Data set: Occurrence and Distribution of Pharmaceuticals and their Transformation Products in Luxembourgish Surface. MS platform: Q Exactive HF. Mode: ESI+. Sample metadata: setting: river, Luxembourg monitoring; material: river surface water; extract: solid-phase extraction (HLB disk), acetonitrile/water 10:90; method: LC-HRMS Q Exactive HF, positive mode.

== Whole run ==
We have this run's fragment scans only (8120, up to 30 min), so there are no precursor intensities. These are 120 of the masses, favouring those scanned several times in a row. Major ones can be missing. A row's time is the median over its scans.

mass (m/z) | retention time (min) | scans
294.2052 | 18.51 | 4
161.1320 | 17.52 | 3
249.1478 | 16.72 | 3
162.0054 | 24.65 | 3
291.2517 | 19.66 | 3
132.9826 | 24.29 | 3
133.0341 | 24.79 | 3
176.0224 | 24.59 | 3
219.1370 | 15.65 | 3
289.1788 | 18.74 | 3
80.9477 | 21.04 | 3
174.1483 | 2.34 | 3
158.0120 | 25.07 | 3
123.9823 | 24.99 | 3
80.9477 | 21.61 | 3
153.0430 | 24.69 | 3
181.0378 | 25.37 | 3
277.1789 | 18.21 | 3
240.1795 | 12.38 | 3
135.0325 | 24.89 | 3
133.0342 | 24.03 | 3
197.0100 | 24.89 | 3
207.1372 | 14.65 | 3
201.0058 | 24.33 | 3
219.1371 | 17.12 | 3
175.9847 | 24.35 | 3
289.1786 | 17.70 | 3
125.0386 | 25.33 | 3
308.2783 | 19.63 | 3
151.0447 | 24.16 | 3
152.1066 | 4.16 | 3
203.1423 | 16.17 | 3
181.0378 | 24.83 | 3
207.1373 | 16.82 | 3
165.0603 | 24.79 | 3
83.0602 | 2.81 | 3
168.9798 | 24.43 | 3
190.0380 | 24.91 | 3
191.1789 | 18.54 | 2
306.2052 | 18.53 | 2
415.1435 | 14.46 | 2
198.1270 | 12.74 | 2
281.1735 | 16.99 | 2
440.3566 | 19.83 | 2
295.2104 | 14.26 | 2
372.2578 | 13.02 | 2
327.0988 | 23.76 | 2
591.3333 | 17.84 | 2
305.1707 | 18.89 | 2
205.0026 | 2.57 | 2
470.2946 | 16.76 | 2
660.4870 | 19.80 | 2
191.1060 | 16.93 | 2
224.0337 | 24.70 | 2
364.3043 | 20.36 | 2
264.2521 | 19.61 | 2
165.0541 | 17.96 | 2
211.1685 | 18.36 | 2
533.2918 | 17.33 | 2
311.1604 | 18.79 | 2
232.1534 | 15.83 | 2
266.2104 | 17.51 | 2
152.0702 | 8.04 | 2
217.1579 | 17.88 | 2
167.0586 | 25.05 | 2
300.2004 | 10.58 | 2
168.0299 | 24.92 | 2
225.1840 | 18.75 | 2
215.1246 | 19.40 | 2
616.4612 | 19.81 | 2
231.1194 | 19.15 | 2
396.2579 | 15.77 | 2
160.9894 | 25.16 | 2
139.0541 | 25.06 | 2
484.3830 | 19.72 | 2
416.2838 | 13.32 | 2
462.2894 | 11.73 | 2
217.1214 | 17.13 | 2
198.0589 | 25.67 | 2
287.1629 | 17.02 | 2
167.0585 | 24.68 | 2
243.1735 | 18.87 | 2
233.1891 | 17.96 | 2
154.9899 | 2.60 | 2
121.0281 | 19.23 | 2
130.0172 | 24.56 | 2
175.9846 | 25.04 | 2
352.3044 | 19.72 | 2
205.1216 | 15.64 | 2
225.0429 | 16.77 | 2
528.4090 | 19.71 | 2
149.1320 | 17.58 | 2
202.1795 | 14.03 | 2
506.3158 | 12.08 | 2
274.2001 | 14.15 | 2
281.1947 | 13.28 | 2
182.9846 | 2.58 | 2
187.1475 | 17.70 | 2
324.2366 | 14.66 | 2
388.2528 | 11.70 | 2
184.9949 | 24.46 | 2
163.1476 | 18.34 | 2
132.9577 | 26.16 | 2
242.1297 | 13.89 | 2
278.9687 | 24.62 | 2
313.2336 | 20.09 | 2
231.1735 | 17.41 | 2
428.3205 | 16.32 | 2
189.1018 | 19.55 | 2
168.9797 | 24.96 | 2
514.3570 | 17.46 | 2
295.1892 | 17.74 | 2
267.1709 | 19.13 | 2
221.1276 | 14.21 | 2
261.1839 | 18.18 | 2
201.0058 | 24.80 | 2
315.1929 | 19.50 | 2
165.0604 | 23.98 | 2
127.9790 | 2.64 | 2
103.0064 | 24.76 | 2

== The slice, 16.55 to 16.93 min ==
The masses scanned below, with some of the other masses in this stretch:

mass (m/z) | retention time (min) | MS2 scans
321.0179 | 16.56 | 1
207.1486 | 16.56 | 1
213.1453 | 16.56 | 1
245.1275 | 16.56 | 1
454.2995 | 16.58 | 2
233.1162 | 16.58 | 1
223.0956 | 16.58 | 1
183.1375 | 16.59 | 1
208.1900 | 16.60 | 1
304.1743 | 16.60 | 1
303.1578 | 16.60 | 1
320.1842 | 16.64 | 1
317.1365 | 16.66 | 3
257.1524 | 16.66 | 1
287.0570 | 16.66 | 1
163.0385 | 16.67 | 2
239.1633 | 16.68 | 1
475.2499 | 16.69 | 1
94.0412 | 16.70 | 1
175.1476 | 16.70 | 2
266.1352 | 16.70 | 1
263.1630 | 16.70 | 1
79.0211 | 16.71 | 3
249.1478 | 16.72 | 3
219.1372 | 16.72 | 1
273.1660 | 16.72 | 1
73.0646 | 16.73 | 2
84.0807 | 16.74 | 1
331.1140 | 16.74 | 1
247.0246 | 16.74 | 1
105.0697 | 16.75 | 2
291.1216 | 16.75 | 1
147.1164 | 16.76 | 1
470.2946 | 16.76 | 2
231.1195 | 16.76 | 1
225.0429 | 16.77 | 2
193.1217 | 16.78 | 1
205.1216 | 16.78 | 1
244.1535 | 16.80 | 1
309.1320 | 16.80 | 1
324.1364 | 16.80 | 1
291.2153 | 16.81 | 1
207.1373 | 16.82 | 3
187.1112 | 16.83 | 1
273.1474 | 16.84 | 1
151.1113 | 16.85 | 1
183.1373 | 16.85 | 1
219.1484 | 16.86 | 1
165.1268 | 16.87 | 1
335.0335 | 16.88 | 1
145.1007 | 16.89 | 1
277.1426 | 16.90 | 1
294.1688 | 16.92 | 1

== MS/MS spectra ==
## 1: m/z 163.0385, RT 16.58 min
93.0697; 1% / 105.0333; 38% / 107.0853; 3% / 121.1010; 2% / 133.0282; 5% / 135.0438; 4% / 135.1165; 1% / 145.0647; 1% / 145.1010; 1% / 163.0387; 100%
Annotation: Composition C9H7O3+; not identified further.
Peak assignments: 105.0333 C7H5O+ (C2H2O2 lost) | 133.0282 C8H5O2+ (CH2O lost) | 135.0438 C8H7O2+ (CO lost) | 163.0387 precursor

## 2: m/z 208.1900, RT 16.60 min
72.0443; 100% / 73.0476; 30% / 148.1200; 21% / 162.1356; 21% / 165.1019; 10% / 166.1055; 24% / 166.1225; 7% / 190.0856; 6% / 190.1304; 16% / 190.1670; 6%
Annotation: Not annotated.

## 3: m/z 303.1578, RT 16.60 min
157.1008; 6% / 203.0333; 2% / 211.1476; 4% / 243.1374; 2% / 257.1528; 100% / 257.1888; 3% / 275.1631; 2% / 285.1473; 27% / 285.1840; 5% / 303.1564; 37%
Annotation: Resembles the [M+H]+ spectrum of 8,9-epoxy-14-oxo-germacra-1,10E,4,5Z,7,11-trienolide (C=C1C(=O)OC2C=C(C)CCC=C(C=O)C3OC3C12, m/z 261.1121); the precursor differs by +C3H6. Likely C18H22O4, observed as [M+H]+. Treat the relationship as a lead only.
Peak assignments: 211.1476 C16H19+ (C2H4O4 lost) | 257.1528 C17H21O2+ (CH2O2 lost) | 275.1631 C17H23O3+ (CO lost) | 285.1473 C18H21O3+ (H2O lost) | 303.1564 precursor

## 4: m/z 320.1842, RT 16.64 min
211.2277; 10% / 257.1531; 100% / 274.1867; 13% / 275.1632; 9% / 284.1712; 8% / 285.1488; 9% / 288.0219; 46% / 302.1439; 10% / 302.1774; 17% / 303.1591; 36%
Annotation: Elutes with scan 3, and together they fit one molecule, C18H22O4, as [M+H]+ there and [M+NH4]+ here. The ion is then C18H26NO4+.
Peak assignments: 257.1531 C17H21O2+ (CH5NO2 lost) | 275.1632 C17H23O3+ (CH3NO lost) | 285.1488 C18H21O3+ (H2O + NH3 lost) | 303.1591 C18H23O4+ (NH3 lost)

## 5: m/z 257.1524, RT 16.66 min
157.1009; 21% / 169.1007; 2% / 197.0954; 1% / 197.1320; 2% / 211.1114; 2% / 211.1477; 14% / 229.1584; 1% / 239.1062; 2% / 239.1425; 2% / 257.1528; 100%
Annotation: Composition C17H21O2+; not identified further.
Peak assignments: 157.1009 C12H13+ (C5H8O2 lost) | 169.1007 C13H13+ (C4H8O2 lost) | 197.0954 C14H13O+ (C3H8O lost) | 197.1320 C15H17+ (C2H4O2 lost) | 211.1114 C15H15O+ (C2H6O lost) | 211.1477 C16H19+ (CH2O2 lost) | 229.1584 C16H21O+ (CO lost) | 239.1425 C17H19O+ (H2O lost) | 257.1528 precursor

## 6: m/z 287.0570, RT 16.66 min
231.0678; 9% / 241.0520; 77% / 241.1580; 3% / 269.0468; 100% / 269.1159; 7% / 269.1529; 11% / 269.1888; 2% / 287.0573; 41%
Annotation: Composition C15H12ClN2O2+; not identified further. Likely class: Benzodiazepines.
Peak assignments: 231.0678 C13H12ClN2+ (C2O2 lost) | 241.0520 C14H10ClN2+ (CH2O2 lost) | 269.0468 C15H10ClN2O+ (H2O lost) | 287.0573 precursor

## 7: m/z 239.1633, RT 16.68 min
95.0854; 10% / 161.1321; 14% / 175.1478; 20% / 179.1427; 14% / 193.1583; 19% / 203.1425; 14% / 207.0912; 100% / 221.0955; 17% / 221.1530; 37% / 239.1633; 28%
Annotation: Composition C14H23O3+; not identified further.
Peak assignments: 95.0854 C7H11+ (C7H12O3 lost) | 161.1321 C12H17+ (C2H6O3 lost) | 175.1478 C13H19+ (CH2O2 + H2O lost) | 179.1427 C12H19O+ (C2H4O2 lost) | 193.1583 C13H21O+ (CH2O2 lost) | 203.1425 C14H19O+ (2 H2O lost) | 221.1530 C14H21O2+ (H2O lost) | 239.1633 precursor

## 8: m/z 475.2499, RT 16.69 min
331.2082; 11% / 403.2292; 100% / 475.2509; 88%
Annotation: C21H40NaO10+; most likely C21H40O10 as [M+Na]+. No structure assigned.
Peak assignments: 331.2082 C15H32NaO6+ (C6H8O4 lost) | 403.2292 C18H36NaO8+ (C3H4O2 lost) | 475.2509 precursor

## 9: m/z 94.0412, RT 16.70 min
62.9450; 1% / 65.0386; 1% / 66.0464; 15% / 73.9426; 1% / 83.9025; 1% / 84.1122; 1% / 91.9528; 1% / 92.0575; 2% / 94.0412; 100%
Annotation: Precursor loses CO to 66.0464. Small ions: 65.0386 C5H5+.

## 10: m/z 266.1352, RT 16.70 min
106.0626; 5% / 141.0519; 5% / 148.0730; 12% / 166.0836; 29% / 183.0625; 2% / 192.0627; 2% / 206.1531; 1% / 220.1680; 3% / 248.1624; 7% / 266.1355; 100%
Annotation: Tentatively Icaridin acid, CCC(C)OC(=O)N1CCCCC1CC(=O)O or a related isomer (C12H21NO4, [M+Na]+).
Peak assignments: 106.0626 C5H9NNa+ (C7H12O4 lost) | 141.0519 C5H10NaO3+ (C7H11NO lost) | 148.0730 C7H11NNaO+ (C5H10O3 lost) | 166.0836 C7H13NNaO2+ (C5H8O2 lost) | 183.0625 C7H12NaO4+ (C5H9N lost) | 192.0627 C8H11NNaO3+ (C4H10O lost) | 266.1355 precursor

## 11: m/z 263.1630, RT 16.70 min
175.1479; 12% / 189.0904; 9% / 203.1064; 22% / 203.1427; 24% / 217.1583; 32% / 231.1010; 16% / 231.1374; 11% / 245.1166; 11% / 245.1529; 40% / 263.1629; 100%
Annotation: Level 3: related to the [M+H]+ ion of Damsin, C=C1C(=O)OC2C1CCC(C)C1CCC(=O)C12C, with +CH2 (+14.0157 Da). That gives C16H22O3 ([M+H]+). The scaffold is a hypothesis.
Peak assignments: 175.1479 C13H19+ (C3H4O3 lost) | 189.0904 C12H13O2+ (C4H10O lost) | 203.1064 C13H15O2+ (C3H8O lost) | 203.1427 C14H19O+ (C2H4O2 lost) | 217.1583 C15H21O+ (CH2O2 lost) | 231.1374 C15H19O2+ (CH4O lost) | 245.1529 C16H21O2+ (H2O lost) | 263.1629 precursor

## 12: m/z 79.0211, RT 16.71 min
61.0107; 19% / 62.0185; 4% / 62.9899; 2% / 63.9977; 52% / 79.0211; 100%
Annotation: Dimethyl sulfoxide, C[S+](C)[O-]; C2H6OS, [M+H]+. No standard was run.
Peak assignments: 61.0107 C2H5S+ (H2O lost) | 79.0211 precursor
Possible structures for C2H6OS [M+H]+ (probability): Dimethyl sulfoxide, C[S+](C)[O-]: 0.90 | not listed: 0.10

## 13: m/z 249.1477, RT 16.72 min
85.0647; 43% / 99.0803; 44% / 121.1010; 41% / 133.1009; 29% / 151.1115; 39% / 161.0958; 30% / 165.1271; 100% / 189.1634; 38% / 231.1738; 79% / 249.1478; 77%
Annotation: C15H21O3+; most likely C15H20O3 as [M+H]+. No structure assigned.
Peak assignments: 85.0647 C5H9O+ (C10H12O2 lost) | 99.0803 C6H11O+ (C9H10O2 lost) | 121.1010 C9H13+ (C6H8O3 lost) | 133.1009 C10H13+ (C5H8O3 lost) | 151.1115 C10H15O+ (C5H6O2 lost) | 161.0958 C11H13O+ (C4H8O2 lost) | 165.1271 C11H17O+ (C4H4O2 lost) | 249.1478 precursor

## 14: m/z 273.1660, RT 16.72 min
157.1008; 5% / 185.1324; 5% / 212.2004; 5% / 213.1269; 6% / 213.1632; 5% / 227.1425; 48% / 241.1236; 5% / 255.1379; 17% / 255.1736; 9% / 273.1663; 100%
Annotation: Small ions: 157.1008 C12H13+.

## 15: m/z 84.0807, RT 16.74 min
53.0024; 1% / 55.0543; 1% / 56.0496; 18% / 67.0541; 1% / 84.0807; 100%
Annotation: Composition C5H10N+; not identified further.
Peak assignments: 55.0543 C4H7+ (CH3N lost) | 56.0496 C3H6N+ (C2H4 lost) | 67.0541 C5H7+ (NH3 lost) | 84.0807 precursor
Possible structures (probability): Prolinol, OCC1CCCN1 as [M+H-H2O]+: 0.14 | piperidin-3-ol, OC1CCCNC1 as [M+H-H2O]+: 0.10 | Tetrahydropyridine, C1=CNCCC1 as [M+H]+: 0.05 | not listed: 0.71

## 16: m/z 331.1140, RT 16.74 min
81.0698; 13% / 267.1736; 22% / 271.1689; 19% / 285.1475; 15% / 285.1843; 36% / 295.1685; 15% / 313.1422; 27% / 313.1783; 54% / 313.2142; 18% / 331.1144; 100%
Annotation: Tentative composition C16H20NaO6+. Another ion of the same compound would help confirm this.

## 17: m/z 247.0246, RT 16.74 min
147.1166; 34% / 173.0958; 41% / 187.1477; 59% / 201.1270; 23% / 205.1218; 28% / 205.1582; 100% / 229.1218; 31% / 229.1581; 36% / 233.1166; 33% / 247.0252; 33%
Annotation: No confident match or formula.

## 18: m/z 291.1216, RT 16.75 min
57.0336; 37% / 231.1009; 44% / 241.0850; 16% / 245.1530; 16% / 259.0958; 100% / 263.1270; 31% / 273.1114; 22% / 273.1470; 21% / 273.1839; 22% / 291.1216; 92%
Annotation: Composition C16H19O5+; not identified further.
Peak assignments: 57.0336 C3H5O+ | 231.1009 C14H15O3+ (C2H4O2 lost) | 241.0850 C15H13O3+ | 259.0958 C15H15O4+ (CH4O lost) | 263.1270 C15H19O4+ (CO lost) | 273.1114 C16H17O4+ (H2O lost) | 291.1216 precursor

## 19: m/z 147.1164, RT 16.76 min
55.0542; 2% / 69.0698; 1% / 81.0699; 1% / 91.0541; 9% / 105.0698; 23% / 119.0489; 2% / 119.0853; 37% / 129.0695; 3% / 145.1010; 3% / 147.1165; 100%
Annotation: Composition C11H15+; not identified further.
Peak assignments: 55.0542 C4H7+ (C7H8 lost) | 91.0541 C7H7+ (C4H8 lost) | 105.0698 C8H9+ (C3H6 lost) | 119.0853 C9H11+ (C2H4 lost) | 147.1165 precursor

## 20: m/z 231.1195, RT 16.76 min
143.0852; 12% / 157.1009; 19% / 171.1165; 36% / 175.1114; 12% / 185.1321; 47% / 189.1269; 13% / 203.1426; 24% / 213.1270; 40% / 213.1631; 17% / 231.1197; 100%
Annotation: Small ions: 171.1165 C13H15+, 157.1009 C12H13+, 143.0852 C11H11+.

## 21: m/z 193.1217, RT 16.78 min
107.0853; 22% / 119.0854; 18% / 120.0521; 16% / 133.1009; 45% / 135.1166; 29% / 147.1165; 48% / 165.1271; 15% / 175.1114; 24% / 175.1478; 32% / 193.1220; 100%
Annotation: Composition C12H17O2+; not identified further.
Peak assignments: 107.0853 C8H11+ (C4H6O2 lost) | 119.0854 C9H11+ (C3H6O2 lost) | 133.1009 C10H13+ (C2H4O2 lost) | 135.1166 C10H15+ (C2H2O2 lost) | 147.1165 C11H15+ (CH2O2 lost) | 165.1271 C11H17O+ (CO lost) | 175.1114 C12H15O+ (H2O lost) | 193.1220 precursor

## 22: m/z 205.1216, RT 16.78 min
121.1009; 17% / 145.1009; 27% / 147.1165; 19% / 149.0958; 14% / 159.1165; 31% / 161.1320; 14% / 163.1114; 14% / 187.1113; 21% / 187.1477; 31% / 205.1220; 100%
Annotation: Composition C13H17O2+; not identified further. Possibly formed in the source.
Peak assignments: 121.1009 C9H13+ (C4H4O2 lost) | 145.1009 C11H13+ (C2H4O2 lost) | 147.1165 C11H15+ (C2H2O2 lost) | 149.0958 C10H13O+ (C3H4O lost) | 159.1165 C12H15+ (CH2O2 lost) | 161.1320 C12H17+ (CO2 lost) | 163.1114 C11H15O+ (C2H2O lost) | 187.1113 C13H15O+ (H2O lost) | 205.1220 precursor

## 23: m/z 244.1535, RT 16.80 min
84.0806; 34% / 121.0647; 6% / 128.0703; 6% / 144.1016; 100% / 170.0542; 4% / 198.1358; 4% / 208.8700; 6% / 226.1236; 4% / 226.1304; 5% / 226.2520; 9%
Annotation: Composition C12H22NO4+; not identified further.
Peak assignments: 84.0806 C5H10N+ (C7H12O4 lost) | 121.0647 C8H9O+ | 128.0703 C6H10NO2+ (C6H12O2 lost) | 144.1016 C7H14NO2+ (C5H8O2 lost)

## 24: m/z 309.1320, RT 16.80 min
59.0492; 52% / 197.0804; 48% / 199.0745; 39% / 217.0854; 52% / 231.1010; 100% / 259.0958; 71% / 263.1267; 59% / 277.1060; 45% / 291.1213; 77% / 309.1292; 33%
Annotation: C16H21O6+; most likely C16H20O6 as [M+H]+. No structure assigned.
Peak assignments: 59.0492 C3H7O+ | 197.0804 C10H13O4+ (C6H8O2 lost) | 199.0745 C13H11O2+ | 217.0854 C13H13O3+ (C3H8O3 lost) | 231.1010 C14H15O3+ (C2H6O3 lost) | 259.0958 C15H15O4+ | 263.1267 C15H19O4+ (CH2O2 lost) | 277.1060 C15H17O5+ (CH4O lost) | 291.1213 C16H19O5+ (H2O lost) | 309.1292 precursor

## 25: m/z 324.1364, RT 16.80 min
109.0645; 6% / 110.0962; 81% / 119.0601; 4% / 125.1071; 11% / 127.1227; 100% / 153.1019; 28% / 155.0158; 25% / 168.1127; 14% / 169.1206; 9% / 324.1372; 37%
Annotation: [M+H]+ of Gliclazide (C15H21N3O3S); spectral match. Cc1ccc(S(=O)(=O)NC(=O)NN2CC3CCCC3C2)cc1. (Benzene and substituted derivatives).
Peak assignments: 109.0645 C7H9O+ | 110.0962 C7H12N+ (piece *N1CC2CCCC2C1) | 119.0601 C7H7N2+ | 125.1071 C7H13N2+ (piece *NN1CC2CCCC2C1) | 127.1227 C7H15N2+ (piece *NN1CC2CCCC2C1) | 153.1019 C8H13N2O+ (piece *C(=O)NN1CC2CCCC2C1) | 155.0158 C7H7O2S+ (piece *S(=O)(=O)c1ccc(C)cc1) | 168.1127 C8H14N3O+ (piece *NC(=O)NN1CC2CCCC2C1) | 324.1372 precursor

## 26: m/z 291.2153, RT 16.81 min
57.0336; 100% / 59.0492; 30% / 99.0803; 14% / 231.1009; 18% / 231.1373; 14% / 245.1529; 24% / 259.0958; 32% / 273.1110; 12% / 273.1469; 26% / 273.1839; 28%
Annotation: Tentative composition C15H31O5+.

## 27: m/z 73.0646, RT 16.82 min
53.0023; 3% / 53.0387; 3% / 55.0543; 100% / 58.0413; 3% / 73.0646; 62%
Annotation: C4H9O+; most likely C4H8O as [M+H]+. No structure assigned.
Peak assignments: 55.0543 C4H7+ (H2O lost) | 73.0646 precursor
Possible structures for C4H8O [M+H]+ (probability): Butanone, CCC(C)=O: 0.47 | 2-methylpropanal, CC(C)C=O: 0.11 | not listed: 0.42

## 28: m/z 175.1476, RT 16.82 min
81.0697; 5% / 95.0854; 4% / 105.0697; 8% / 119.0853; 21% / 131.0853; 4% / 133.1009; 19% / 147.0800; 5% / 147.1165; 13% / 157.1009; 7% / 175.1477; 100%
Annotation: Composition C13H19+; not identified further.
Peak assignments: 81.0697 C6H9+ (C7H10 lost) | 95.0854 C7H11+ (C6H8 lost) | 105.0697 C8H9+ (C5H10 lost) | 119.0853 C9H11+ (C4H8 lost) | 131.0853 C10H11+ (C3H8 lost) | 133.1009 C10H13+ (C3H6 lost) | 147.1165 C11H15+ (C2H4 lost) | 175.1477 precursor
Possible structures for C13H20O [M+H-H2O]+ (probability): 2,5,5-trimethyl-1,3,6,7-tetrahydronaphthalen-2-ol, CC1(O)CC=C2C(=CCCC2(C)C)C1: 0.12 | CC1=CC2=CC(O)CC(C)(C)C2CC1 (in silico): 0.03 | not listed: 0.85

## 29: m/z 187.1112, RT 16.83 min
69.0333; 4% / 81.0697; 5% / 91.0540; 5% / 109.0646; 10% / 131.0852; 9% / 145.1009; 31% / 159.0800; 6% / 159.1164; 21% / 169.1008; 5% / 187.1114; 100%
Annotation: Composition C13H15O+; not identified further.
Peak assignments: 69.0333 C4H5O+ (C9H10 lost) | 81.0697 C6H9+ (C7H6O lost) | 91.0540 C7H7+ (C6H8O lost) | 109.0646 C7H9O+ (C6H6 lost) | 131.0852 C10H11+ (C3H4O lost) | 145.1009 C11H13+ (C2H2O lost) | 159.0800 C11H11O+ (C2H4 lost) | 159.1164 C12H15+ (CO lost) | 169.1008 C13H13+ (H2O lost) | 187.1114 precursor

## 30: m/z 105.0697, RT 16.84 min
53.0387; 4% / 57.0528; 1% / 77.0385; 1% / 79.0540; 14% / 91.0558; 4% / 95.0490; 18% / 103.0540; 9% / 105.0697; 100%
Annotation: Composition C8H9+; not identified further.

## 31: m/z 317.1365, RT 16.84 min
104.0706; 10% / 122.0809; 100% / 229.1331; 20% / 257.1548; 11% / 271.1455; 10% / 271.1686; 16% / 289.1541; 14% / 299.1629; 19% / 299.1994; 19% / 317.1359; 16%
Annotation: Tentative composition C18H21O5+. The call may need more than this one scan. Much of the strong signal is not assigned to this ion.

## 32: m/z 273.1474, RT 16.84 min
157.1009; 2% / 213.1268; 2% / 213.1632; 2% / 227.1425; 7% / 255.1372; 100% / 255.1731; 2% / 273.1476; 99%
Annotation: Composition C17H21O3+; not identified further.
Peak assignments: 227.1425 C16H19O+ (CH2O2 lost) | 255.1372 C17H19O2+ (H2O lost) | 273.1476 precursor

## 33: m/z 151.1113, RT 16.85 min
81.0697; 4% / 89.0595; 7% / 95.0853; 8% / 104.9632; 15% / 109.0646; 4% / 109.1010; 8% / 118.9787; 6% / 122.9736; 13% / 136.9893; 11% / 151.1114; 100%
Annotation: Tentative composition C10H15O+.

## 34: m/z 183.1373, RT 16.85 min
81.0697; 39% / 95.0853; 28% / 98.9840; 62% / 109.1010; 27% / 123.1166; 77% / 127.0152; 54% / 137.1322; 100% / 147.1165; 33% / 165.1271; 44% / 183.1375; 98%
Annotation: C11H19O2+; most likely C11H18O2 as [M+H]+. No structure assigned.
Peak assignments: 81.0697 C6H9+ (C5H10O2 lost) | 95.0853 C7H11+ (C4H8O2 lost) | 109.1010 C8H13+ (C3H6O2 lost) | 123.1166 C9H15+ (C2H4O2 lost) | 137.1322 C10H17+ (CH2O2 lost) | 147.1165 C11H15+ (2 H2O lost) | 165.1271 C11H17O+ (H2O lost) | 183.1375 precursor
Possible structures for C11H18O2 [M+H]+ (probability): 6-(3-hexenyl)tetrahydro-2H-pyran-2-one, CCC=CCCC1CCCC(=O)O1: 0.15 | 4-Hydroxy-4-methyl-7-decenoic acid gamma-lactone, CCC=CCCC1(C)CCC(=O)O1: 0.06 | not listed: 0.79

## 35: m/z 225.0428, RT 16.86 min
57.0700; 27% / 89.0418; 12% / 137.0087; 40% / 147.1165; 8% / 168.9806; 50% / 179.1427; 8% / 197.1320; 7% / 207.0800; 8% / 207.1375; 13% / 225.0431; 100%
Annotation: Tentative composition C8H17OS3+.
Peak assignments: 57.0700 C4H9+ (C4H8OS3 lost) | 89.0418 C4H9S+ (C4H8OS2 lost) | 137.0087 C4H9OS2+ (C4H8S lost) | 168.9806 C4H9OS3+ (C4H8 lost) | 225.0431 precursor
Possible structures for C8H16OS3 [M+H]+ (probability): CC1(C)CS(=O)CC(C)(C)SS1 (in silico): 0.07 | Foetisulfide A, CCC(C)SSCC=C[S+](C)[O-]: 0.05 | not listed: 0.88

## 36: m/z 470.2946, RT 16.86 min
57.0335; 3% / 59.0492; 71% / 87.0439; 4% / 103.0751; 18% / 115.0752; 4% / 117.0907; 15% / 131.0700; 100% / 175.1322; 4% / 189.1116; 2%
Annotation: Appears at about the same time as scan 8, and the two masses fit one molecule, C21H40O10, as [M+Na]+ there and [M+NH4]+ here. The ion is then C21H44NO10+.
Peak assignments: 59.0492 C3H7O+ | 103.0751 C5H11O2+ | 115.0752 C6H11O2+ | 117.0907 C6H13O2+ | 131.0700 C6H11O3+

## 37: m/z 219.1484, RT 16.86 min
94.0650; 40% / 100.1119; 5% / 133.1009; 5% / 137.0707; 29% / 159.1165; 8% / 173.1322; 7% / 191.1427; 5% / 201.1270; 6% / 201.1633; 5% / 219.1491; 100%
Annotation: [M+H]+ of C13H18N2O, probably 1-cyclohexyl-3-phenylurea, O=C(Nc1ccccc1)NC1CCCCC1. Likely class: Benzene and substituted derivatives.
Peak assignments: 94.0650 C6H8N+ (C7H11NO lost) | 100.1119 C6H14N+ (C7H5NO lost) | 133.1009 C10H13+ (C3H6N2O lost) | 137.0707 C7H9N2O+ (C6H10 lost) | 159.1165 C12H15+ (CH4N2O lost) | 219.1491 precursor
Possible structures for C13H18N2O [M+H]+ (probability): 1-cyclohexyl-3-phenylurea, O=C(Nc1ccccc1)NC1CCCCC1: 0.77 | not listed: 0.23

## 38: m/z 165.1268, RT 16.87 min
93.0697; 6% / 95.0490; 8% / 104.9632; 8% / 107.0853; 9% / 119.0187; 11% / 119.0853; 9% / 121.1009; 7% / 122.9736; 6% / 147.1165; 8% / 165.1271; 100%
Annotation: Elutes with scan 34, and together they fit one molecule, C11H18O2, as [M+H]+ there and [M+H-H2O]+ here. So this ion is probably C11H17O+.
Peak assignments: 93.0697 C7H9+ (C4H8O lost) | 95.0490 C6H7O+ (C5H10 lost) | 107.0853 C8H11+ (C3H6O lost) | 119.0853 C9H11+ (C2H6O lost) | 121.1009 C9H13+ (C2H4O lost) | 147.1165 C11H15+ (H2O lost) | 165.1271 precursor

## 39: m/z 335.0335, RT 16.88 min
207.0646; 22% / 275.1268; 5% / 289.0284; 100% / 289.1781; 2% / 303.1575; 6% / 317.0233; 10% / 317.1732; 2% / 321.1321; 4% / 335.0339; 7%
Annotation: [M+H]+ of C16H12Cl2N2O2; best candidate, uncertain: Lormetazepam, CN1C(=O)C(O)N=C(c2ccccc2Cl)c2cc(Cl)ccc21. Likely class: Benzodiazepines.
Peak assignments: 289.0284 C15H11Cl2N2+ (CH2O2 lost) | 317.0233 C16H11Cl2N2O+ (H2O lost) | 335.0339 precursor
Possible structures for C16H12Cl2N2O2 [M+H]+ (probability): Lormetazepam, CN1C(=O)C(O)N=C(c2ccccc2Cl)c2cc(Cl)ccc21: 0.52 | O=CC1Nc2ccc(Cl)cc2C(c2ccccc2Cl)=NC1O: 0.11 | CN1C(=O)C[N+]([O-])=C(c2ccccc2Cl)c2cc(Cl)ccc21: 0.03 | not listed: 0.34

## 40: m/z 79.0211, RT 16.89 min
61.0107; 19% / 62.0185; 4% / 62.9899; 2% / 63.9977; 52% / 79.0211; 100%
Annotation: Dimethyl sulfoxide, C[S+](C)[O-]; C2H6OS, [M+H]+. No standard was run.
Peak assignments: 61.0107 C2H5S+ (H2O lost) | 79.0211 precursor
Possible structures for C2H6OS [M+H]+ (probability): Dimethyl sulfoxide, C[S+](C)[O-]: 0.90 | not listed: 0.10

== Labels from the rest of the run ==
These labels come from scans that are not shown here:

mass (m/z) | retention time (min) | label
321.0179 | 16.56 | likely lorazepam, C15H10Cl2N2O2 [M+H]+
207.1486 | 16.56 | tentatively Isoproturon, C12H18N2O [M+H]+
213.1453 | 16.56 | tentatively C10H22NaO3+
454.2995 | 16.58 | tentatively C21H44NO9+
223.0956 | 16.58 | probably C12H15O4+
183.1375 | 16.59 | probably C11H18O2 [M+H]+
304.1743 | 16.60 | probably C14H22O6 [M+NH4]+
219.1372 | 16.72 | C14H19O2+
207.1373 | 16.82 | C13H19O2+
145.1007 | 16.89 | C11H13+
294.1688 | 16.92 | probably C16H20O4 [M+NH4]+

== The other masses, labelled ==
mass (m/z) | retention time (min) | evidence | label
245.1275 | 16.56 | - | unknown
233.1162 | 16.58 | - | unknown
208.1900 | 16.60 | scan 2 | unknown
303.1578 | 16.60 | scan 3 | probably C18H22O4 [M+H]+
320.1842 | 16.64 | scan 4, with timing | probably [M+NH4]+ of the molecule that gives 303.1578 (C18H22O4)
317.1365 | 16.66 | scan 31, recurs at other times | tentatively C18H21O5+ (the spectrum may be mixed) (perhaps background, or a peak's tail)
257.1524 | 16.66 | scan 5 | C17H21O2+
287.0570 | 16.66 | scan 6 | C15H12ClN2O2+
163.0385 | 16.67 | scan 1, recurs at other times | C9H7O3+ (perhaps background, or a peak's tail)
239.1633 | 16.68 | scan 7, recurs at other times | C14H23O3+ (perhaps background, or a peak's tail)
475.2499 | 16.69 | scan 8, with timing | probably [M+Na]+ of the molecule that gives 470.2946 (C21H40O10)
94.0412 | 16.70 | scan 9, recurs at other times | unknown (perhaps background, or a peak's tail)
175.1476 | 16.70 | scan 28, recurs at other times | C13H19+ (perhaps background, or a peak's tail)
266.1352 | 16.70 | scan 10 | tentatively Icaridin acid or an isomer, C12H21NO4 [M+Na]+
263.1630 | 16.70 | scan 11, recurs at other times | probably C16H22O3 [M+H]+ (perhaps background, or a peak's tail)
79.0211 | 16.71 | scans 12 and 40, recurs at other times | Dimethyl sulfoxide, C2H6OS [M+H]+, usually a lab contaminant (perhaps background, or a peak's tail)
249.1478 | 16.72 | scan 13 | probably C15H20O3 [M+H]+
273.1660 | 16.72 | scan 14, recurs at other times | unknown (perhaps background, or a peak's tail)
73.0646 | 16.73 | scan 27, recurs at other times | probably C4H8O [M+H]+ (perhaps background, or a peak's tail)
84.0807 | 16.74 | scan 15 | C5H10N+
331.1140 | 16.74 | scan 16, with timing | probably [M+Na]+ of the molecule that gives 309.1320 (C16H20O6)
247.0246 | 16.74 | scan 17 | unknown
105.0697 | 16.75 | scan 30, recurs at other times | probably C8H9+ (perhaps background, or a peak's tail)
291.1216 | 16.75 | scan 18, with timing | probably [M+H-H2O]+ of the molecule that gives 309.1320 (C16H20O6)
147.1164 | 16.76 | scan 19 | C11H15+
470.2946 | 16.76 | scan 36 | probably C21H40O10 [M+NH4]+
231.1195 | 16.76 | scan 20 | unknown
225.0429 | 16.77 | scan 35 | tentatively C8H17OS3+
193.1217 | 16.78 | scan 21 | C12H17O2+
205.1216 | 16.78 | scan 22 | C13H17O2+
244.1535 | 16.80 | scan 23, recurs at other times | C12H22NO4+ (perhaps background, or a peak's tail)
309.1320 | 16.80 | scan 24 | probably C16H20O6 [M+H]+
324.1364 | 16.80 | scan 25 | putatively Gliclazide, C15H21N3O3S [M+H]+
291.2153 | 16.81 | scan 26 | tentatively C15H31O5+
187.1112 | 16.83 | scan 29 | C13H15O+
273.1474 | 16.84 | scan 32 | C17H21O3+
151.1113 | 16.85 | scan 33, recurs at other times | tentatively C10H15O+ (perhaps background, or a peak's tail)
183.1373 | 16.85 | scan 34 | probably C11H18O2 [M+H]+
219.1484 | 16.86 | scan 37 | likely 1-cyclohexyl-3-phenylurea, C13H18N2O [M+H]+
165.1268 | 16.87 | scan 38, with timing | probably [M+H-H2O]+ of the molecule that gives 183.1373 (C11H18O2)
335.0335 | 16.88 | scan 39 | tentatively Lormetazepam, C16H12Cl2N2O2 [M+H]+
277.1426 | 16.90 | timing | probably [M+H]+ of the molecule that gives 294.1688 (C16H20O4)

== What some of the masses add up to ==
- At 16.60 min, 2 masses probably come from one molecule, C18H22O4: 303.1578 [M+H]+ and 320.1842 [M+NH4]+.
- At 16.76 min, 2 masses probably come from one molecule, C21H40O10: 470.2946 [M+NH4]+ and 475.2499 [M+Na]+.
- At 16.80 min, 3 masses probably come from one molecule, C16H20O6: 309.1320 [M+H]+, 331.1140 [M+Na]+ and 291.1216 [M+H-H2O]+.
- At 16.85 min, 2 masses probably come from one molecule, C11H18O2: 183.1373 [M+H]+ and 165.1268 [M+H-H2O]+.
- At 16.92 min, 2 masses probably come from one molecule, C16H20O4: 294.1688 [M+NH4]+ and 277.1426 [M+H]+.